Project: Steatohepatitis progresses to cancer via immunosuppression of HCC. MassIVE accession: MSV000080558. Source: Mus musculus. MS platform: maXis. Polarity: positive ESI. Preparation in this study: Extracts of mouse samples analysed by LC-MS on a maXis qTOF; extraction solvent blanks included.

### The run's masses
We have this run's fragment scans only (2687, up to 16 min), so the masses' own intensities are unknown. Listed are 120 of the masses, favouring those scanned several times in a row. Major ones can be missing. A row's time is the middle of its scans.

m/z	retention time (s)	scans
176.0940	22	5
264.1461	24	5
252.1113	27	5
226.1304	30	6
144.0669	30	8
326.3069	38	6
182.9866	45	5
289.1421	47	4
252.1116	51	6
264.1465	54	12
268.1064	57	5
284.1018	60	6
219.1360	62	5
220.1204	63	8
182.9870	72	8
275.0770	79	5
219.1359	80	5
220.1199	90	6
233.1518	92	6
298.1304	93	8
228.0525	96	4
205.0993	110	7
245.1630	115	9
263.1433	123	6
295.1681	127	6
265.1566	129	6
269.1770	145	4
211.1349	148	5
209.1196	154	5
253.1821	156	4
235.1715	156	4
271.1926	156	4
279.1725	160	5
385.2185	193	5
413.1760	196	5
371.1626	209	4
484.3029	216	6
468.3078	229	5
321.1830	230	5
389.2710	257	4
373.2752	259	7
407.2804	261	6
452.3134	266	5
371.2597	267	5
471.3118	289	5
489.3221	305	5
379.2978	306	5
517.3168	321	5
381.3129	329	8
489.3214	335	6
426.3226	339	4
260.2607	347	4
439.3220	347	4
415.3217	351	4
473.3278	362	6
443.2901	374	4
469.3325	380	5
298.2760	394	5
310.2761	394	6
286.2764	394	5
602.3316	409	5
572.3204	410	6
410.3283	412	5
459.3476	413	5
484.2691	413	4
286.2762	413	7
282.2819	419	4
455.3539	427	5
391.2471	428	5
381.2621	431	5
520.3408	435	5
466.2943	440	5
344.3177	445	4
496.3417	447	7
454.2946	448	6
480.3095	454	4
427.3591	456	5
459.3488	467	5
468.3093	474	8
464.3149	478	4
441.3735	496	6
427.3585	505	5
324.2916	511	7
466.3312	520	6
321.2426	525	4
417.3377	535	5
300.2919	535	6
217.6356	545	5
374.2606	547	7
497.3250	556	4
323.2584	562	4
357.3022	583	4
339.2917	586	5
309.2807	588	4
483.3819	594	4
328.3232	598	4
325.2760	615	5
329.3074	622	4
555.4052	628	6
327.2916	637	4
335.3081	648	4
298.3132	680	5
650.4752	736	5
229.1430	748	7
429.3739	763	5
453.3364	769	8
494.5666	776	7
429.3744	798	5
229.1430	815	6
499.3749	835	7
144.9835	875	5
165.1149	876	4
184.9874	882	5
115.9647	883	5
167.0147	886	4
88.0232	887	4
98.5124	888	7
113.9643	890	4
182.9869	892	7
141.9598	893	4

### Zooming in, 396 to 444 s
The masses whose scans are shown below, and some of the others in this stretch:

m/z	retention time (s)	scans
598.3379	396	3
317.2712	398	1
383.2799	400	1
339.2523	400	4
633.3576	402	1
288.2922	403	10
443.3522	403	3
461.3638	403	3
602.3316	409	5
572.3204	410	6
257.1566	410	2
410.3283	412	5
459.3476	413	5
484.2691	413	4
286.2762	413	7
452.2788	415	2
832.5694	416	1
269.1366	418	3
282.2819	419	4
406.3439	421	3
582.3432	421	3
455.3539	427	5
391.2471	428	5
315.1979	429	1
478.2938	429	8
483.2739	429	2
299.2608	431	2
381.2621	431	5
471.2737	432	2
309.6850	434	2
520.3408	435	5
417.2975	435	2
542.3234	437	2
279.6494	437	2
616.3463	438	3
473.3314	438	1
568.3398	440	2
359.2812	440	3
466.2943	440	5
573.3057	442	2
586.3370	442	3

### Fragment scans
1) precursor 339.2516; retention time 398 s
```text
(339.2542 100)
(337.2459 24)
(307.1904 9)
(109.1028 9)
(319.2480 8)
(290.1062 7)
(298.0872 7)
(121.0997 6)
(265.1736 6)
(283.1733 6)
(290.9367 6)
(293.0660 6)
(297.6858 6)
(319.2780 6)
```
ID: Composition C18H36NaO4+; not identified further. Another ion of the same compound would help confirm this.

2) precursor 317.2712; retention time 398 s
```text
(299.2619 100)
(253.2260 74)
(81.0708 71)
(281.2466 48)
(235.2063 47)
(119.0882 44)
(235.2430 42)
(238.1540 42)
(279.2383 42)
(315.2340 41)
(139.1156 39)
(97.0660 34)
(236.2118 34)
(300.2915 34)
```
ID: Composition C18H37O4+; not identified further. A better scan would help confirm this. Much of the strong signal is not assigned to this ion.

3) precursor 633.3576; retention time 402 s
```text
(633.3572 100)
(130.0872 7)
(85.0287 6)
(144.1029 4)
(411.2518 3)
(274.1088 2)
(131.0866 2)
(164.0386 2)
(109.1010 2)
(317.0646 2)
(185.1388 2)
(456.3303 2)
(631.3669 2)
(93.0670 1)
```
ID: Small ions: 131.0866 C10H11+, 85.0287 C4H5O2+. Formula candidates: C34H53N2O7S+ 0.39.

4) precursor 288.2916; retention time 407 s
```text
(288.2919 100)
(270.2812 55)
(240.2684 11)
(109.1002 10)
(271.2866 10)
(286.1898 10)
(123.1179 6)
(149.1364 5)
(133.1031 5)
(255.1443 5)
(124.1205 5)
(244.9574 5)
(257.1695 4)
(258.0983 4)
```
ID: Tentative composition C17H38NO2+.
Annotated peaks:
- 109.1002 = C8H13+
- 123.1179 = C9H15+
- 240.2684 = C16H34N+ (loss of CH4O2)
- 270.2812 = C17H36NO+ (loss of H2O)
- 288.2919 = C17H38NO2+ precursor

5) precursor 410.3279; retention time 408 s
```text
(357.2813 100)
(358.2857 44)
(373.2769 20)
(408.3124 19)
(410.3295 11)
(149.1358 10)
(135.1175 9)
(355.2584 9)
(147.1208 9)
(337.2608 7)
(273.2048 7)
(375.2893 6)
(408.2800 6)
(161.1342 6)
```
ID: [M+NH4]+ of C24H40O4; probably ChenoDeoxyCholic acid, CC(CCC(=O)O)C1CCC2C3C(O)CC4CC(O)CCC4(C)C3CCC12C or a near isomer. Class: Steroids and steroid derivatives.
Annotated peaks:
- 135.1175 = C10H15+
- 161.1342 = C12H17+
- 273.2048 = C15H29O4+ (loss of C9H15N)
- 357.2813 = C24H37O2+ (loss of 2 H2O + NH3)
- 375.2893 = C24H39O3+ (loss of H2O + NH3)
- 410.3295 = C24H44NO4+ precursor

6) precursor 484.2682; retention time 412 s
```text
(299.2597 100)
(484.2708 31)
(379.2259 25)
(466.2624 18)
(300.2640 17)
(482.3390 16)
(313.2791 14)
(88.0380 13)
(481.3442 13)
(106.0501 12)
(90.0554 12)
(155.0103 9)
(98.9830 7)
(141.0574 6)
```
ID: Likely the lipid LPS 15:0 (C21H42NO9P, [M+H]+).
Annotated peaks:
- 90.0554 = C3H8NO2+
- 106.0501 = C3H8NO3+
- 155.0103 = C3H8O5P+
- 299.2597 = C18H35O3+ (loss of C3H8NO6P)
- 379.2259 = C18H36O6P+ (loss of C3H7NO3)
- 466.2624 = C21H41NO8P+ (loss of H2O)
- 484.2708 = C21H43NO9P+ precursor

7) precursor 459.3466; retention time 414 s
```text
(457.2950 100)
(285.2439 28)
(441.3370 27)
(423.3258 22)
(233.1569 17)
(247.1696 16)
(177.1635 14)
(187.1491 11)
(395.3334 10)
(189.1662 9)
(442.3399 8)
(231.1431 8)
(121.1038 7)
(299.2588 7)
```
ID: Ion C29H47O4+, likely [M+H]+ of C29H46O4; structure open.
Annotated peaks:
- 177.1635 = C13H21+
- 187.1491 = C14H19+
- 189.1662 = C14H21+
- 247.1696 = C16H23O2+
- 285.2439 = C17H33O3+ (loss of C12H14O)
- 299.2588 = C18H35O3+ (loss of C11H12O)
- 395.3334 = C28H43O+ (loss of CH2O2 + H2O)
- 423.3258 = C29H43O2+ (loss of 2 H2O)
- 441.3370 = C29H45O3+ (loss of H2O)

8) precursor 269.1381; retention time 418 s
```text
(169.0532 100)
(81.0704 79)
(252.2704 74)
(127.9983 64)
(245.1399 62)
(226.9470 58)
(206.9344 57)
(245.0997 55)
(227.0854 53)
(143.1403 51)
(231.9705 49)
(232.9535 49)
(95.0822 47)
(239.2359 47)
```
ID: Tentative composition C14H21O5+. This spectrum alone may not be enough to confirm it. Much of the strong signal is not assigned to this ion.

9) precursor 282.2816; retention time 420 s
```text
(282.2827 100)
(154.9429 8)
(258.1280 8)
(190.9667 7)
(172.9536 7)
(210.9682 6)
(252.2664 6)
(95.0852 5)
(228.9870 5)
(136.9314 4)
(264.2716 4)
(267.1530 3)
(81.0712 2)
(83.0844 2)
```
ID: Composition C18H36NO+; not identified further. A better scan would help confirm this.

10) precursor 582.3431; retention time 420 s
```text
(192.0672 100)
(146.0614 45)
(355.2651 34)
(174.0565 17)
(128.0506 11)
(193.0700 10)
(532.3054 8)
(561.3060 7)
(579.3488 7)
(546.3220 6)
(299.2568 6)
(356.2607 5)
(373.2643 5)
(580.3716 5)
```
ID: Ion C34H48NO7+, likely [M+H]+ of C34H47NO7; structure open. Class: Steroids and steroid derivatives. A better scan would help confirm this.
Annotated peaks:
- 128.0506 = C9H6N+
- 146.0614 = C9H8NO+
- 174.0565 = C10H8NO2+
- 192.0672 = C10H10NO3+
- 299.2568 = C18H35O3+
- 355.2651 = C24H35O2+
- 356.2607 = C23H34NO2+
- 532.3054 = C33H42NO5+
- 546.3220 = C34H44NO5+ (loss of 2 H2O)
Ranked candidates for C34H47NO7 [M+H]+:
- CC(CCC(=O)O)C1CCC2C3C(O)CC4CC(OC(=O)CC5C(=O)Nc6ccccc65)CCC4(C)C3CC(O)C12C (in silico), p=0.13
- none of these, p=0.87

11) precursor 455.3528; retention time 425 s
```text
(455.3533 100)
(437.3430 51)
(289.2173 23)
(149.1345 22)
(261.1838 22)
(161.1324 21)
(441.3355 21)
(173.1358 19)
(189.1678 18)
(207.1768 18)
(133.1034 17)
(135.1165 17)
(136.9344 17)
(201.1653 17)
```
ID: [M+H-H2O]+ of C30H48O4; best candidate, uncertain: Hederagenin, CC1(C)CCC2(C(=O)O)CCC3(C)C(=CCC4C5(C)CCC(O)C(C)(CO)C5CCC43C)C2C1.
Annotated peaks:
- 135.1165 = C10H15+
- 161.1324 = C12H17+
- 201.1653 = C15H21+
- 207.1768 = C14H23O+
- 261.1838 = C17H25O2+ (loss of C13H22O)
- 289.2173 = C19H29O2+ (loss of C11H18O)
- 437.3430 = C30H45O2+ (loss of H2O)
- 441.3355 = C29H45O3+ (loss of CH2)
- 455.3533 = C30H47O3+ precursor
Ranked candidates:
- Hederagenin, CC1(C)CCC2(C(=O)O)CCC3(C)C(=CCC4C5(C)CCC(O)C(C)(CO)C5CCC43C)C2C1 as [M+H-H2O]+, p=0.61
- Katononic acid, CC1(C(=O)O)CCC2(C)CCC3(C)C(=CCC4C5(C)CCC(=O)C(C)(C)C5CCC43C)C2C1 as [M+H]+, p=0.05
- none of these, p=0.34

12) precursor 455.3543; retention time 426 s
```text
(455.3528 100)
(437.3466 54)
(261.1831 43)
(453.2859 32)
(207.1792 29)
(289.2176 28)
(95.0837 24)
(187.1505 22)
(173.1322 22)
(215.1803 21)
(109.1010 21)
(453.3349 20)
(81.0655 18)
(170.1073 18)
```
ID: Composition C30H47O3+; not identified further.

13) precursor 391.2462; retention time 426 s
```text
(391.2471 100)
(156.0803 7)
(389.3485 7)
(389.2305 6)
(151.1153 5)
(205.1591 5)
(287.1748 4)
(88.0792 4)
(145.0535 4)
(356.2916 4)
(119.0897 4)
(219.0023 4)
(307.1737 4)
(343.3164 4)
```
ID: Tentative composition C23H35O5+. A better scan would help confirm this.

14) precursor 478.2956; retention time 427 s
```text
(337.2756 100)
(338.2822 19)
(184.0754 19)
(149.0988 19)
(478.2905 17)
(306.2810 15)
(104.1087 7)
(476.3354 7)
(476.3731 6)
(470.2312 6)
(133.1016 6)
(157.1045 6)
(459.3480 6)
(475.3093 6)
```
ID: Tentative composition C23H45NO7P+.
Annotated peaks:
- 104.1087 = C5H14NO+
- 133.1016 = C10H13+
- 306.2810 = C20H36NO+ (loss of C3H9O6P)
- 337.2756 = C21H37O3+ (loss of C2H8NO4P)
- 338.2822 = C17H41NO3P+ (loss of C6H4O4)
- 478.2905 = C23H45NO7P+ precursor

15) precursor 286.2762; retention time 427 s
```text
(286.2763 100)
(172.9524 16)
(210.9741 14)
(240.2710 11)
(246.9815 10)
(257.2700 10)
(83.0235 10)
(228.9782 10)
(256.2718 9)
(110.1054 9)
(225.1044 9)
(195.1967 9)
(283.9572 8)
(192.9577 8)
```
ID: Tentative composition C17H36NO2+. A better scan would help confirm this.

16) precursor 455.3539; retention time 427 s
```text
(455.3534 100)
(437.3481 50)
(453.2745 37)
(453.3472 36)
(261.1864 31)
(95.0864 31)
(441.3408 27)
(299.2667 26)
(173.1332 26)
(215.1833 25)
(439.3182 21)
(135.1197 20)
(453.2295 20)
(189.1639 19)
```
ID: Tentative composition C30H47O3+.

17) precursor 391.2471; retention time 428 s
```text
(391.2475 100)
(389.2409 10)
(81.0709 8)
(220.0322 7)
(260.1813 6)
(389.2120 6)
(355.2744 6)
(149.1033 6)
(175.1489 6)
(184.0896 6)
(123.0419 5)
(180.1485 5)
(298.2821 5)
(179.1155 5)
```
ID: Tentative composition C23H35O5+. A better scan would help confirm this.

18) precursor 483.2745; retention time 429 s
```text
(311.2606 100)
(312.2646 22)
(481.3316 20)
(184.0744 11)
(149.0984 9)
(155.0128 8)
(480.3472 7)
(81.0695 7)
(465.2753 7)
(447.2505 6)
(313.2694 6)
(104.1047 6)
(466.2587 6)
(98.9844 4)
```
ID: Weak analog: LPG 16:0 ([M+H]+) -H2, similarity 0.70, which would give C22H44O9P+.

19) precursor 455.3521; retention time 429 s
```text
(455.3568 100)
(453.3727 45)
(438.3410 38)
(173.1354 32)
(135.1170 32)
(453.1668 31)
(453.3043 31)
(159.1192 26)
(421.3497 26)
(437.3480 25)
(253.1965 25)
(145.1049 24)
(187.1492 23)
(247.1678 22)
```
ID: Tentative composition C30H47O3+. Much of the strong signal is not assigned to this ion.

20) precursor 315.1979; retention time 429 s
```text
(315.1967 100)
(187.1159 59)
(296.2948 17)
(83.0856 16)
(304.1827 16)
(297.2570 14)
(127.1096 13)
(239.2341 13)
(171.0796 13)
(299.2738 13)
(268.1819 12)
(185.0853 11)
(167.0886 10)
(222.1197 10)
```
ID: Composition C20H27O3+; not identified further. A better scan would help confirm this. Much of the strong signal is not assigned to this ion.

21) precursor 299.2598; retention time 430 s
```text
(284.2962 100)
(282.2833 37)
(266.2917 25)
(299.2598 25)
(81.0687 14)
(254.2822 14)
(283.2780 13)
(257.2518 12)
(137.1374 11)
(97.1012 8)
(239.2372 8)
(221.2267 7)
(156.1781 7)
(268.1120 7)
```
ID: Tentative composition C18H35O3+. A better scan would help confirm this. Much of the strong signal is not assigned to this ion.

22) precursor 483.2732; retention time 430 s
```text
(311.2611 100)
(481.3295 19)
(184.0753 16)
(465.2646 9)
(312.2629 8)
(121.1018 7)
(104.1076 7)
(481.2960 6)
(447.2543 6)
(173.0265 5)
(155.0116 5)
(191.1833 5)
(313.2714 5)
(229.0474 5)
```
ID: Ion C22H44O9P+, likely [M+H]+ of C22H43O9P; structure open. A better scan would help confirm this.
Annotated peaks:
- 121.1018 = C9H13+
- 155.0116 = C3H8O5P+
- 229.0474 = C6H14O7P+
- 311.2611 = C19H35O3+ (loss of C3H9O6P)
- 447.2543 = C22H40O7P+ (loss of 2 H2O)
- 465.2646 = C22H42O8P+ (loss of H2O)

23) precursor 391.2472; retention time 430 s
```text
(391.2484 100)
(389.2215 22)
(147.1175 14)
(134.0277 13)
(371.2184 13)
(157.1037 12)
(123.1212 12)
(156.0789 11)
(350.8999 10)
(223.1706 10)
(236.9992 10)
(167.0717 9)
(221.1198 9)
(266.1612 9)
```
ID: Tentative composition C23H35O5+. A better scan would help confirm this.

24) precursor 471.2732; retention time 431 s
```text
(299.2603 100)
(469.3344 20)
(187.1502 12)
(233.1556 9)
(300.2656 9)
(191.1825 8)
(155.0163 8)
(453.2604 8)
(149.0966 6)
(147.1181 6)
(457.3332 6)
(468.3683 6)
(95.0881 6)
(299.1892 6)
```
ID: Likely the lipid LPG 15:0 (C21H43O9P, [M+H]+).
Annotated peaks:
- 147.1181 = C11H15+
- 149.0966 = C10H13O+
- 187.1502 = C14H19+
- 233.1556 = C15H21O2+
- 299.2603 = C18H35O3+ (loss of C3H9O6P)
- 453.2604 = C21H42O8P+ (loss of H2O)

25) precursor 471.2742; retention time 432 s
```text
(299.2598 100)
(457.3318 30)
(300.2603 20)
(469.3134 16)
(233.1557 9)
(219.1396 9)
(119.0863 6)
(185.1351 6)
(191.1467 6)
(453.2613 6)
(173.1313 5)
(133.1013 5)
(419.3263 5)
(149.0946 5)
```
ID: Tentatively the lipid LPG 15:0 (C21H43O9P, [M+H]+). A better scan would help confirm this.
Annotated peaks:
- 119.0863 = C9H11+
- 133.1013 = C10H13+
- 219.1396 = C14H19O2+
- 233.1557 = C15H21O2+
- 299.2598 = C18H35O3+ (loss of C3H9O6P)
- 453.2613 = C21H42O8P+ (loss of H2O)

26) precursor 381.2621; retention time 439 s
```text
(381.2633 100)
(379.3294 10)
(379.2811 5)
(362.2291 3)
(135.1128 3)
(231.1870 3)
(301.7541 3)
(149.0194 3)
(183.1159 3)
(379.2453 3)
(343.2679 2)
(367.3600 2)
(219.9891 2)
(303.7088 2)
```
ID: Tentative composition C20H38NaO5+. Another ion of the same compound would help confirm this.

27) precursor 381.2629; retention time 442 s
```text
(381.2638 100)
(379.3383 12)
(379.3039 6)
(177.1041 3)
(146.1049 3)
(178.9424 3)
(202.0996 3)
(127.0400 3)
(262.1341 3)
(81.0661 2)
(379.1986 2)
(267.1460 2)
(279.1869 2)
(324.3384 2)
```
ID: Tentative composition C22H37O5+. Another ion of the same compound would help confirm this.

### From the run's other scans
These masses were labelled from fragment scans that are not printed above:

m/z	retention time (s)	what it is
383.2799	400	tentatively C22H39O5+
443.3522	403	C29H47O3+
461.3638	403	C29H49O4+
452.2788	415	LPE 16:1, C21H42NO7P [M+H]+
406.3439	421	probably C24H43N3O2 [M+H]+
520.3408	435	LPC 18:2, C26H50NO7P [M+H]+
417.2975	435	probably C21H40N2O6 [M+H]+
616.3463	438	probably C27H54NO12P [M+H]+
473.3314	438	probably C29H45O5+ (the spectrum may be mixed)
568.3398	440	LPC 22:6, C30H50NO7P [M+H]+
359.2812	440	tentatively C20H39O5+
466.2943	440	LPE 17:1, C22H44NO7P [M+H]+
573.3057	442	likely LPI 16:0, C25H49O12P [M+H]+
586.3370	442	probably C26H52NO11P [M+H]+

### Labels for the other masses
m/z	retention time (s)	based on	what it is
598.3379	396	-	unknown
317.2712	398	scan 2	probably C18H37O4+ (the spectrum may be mixed)
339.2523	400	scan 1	probably C18H36NaO4+
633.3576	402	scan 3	unknown
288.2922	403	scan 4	tentatively C17H38NO2+
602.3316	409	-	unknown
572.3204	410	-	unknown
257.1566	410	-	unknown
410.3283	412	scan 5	likely ChenoDeoxyCholic acid or an isomer, C24H40O4 [M+NH4]+
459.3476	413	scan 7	probably C29H46O4 [M+H]+
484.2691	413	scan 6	likely LPS 15:0, C21H42NO9P [M+H]+
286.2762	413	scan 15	tentatively C17H36NO2+
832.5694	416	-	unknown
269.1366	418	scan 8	tentatively C14H21O5+ (the spectrum may be mixed)
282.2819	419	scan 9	probably C18H36NO+
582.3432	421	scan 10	probably C34H47NO7 [M+H]+
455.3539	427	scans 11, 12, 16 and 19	tentatively Hederagenin, C30H48O4 [M+H-H2O]+
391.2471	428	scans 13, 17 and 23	tentatively C23H35O5+
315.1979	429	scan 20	probably C20H27O3+ (the spectrum may be mixed)
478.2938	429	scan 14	tentatively C23H45NO7P+
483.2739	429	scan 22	probably C22H43O9P [M+H]+
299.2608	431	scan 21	tentatively C18H35O3+ (the spectrum may be mixed)
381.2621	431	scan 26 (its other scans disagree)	tentatively C20H38NaO5+
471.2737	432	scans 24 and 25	likely LPG 15:0, C21H43O9P [M+H]+
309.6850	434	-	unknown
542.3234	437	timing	probably [M+Na]+ of the molecule that gives 520.3408 (LPC 18:2)
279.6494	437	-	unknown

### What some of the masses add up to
- At 435 s, 2 masses probably come from one molecule, LPC 18:2 (C26H50NO7P): 520.3408 [M+H]+ and 542.3234 [M+Na]+.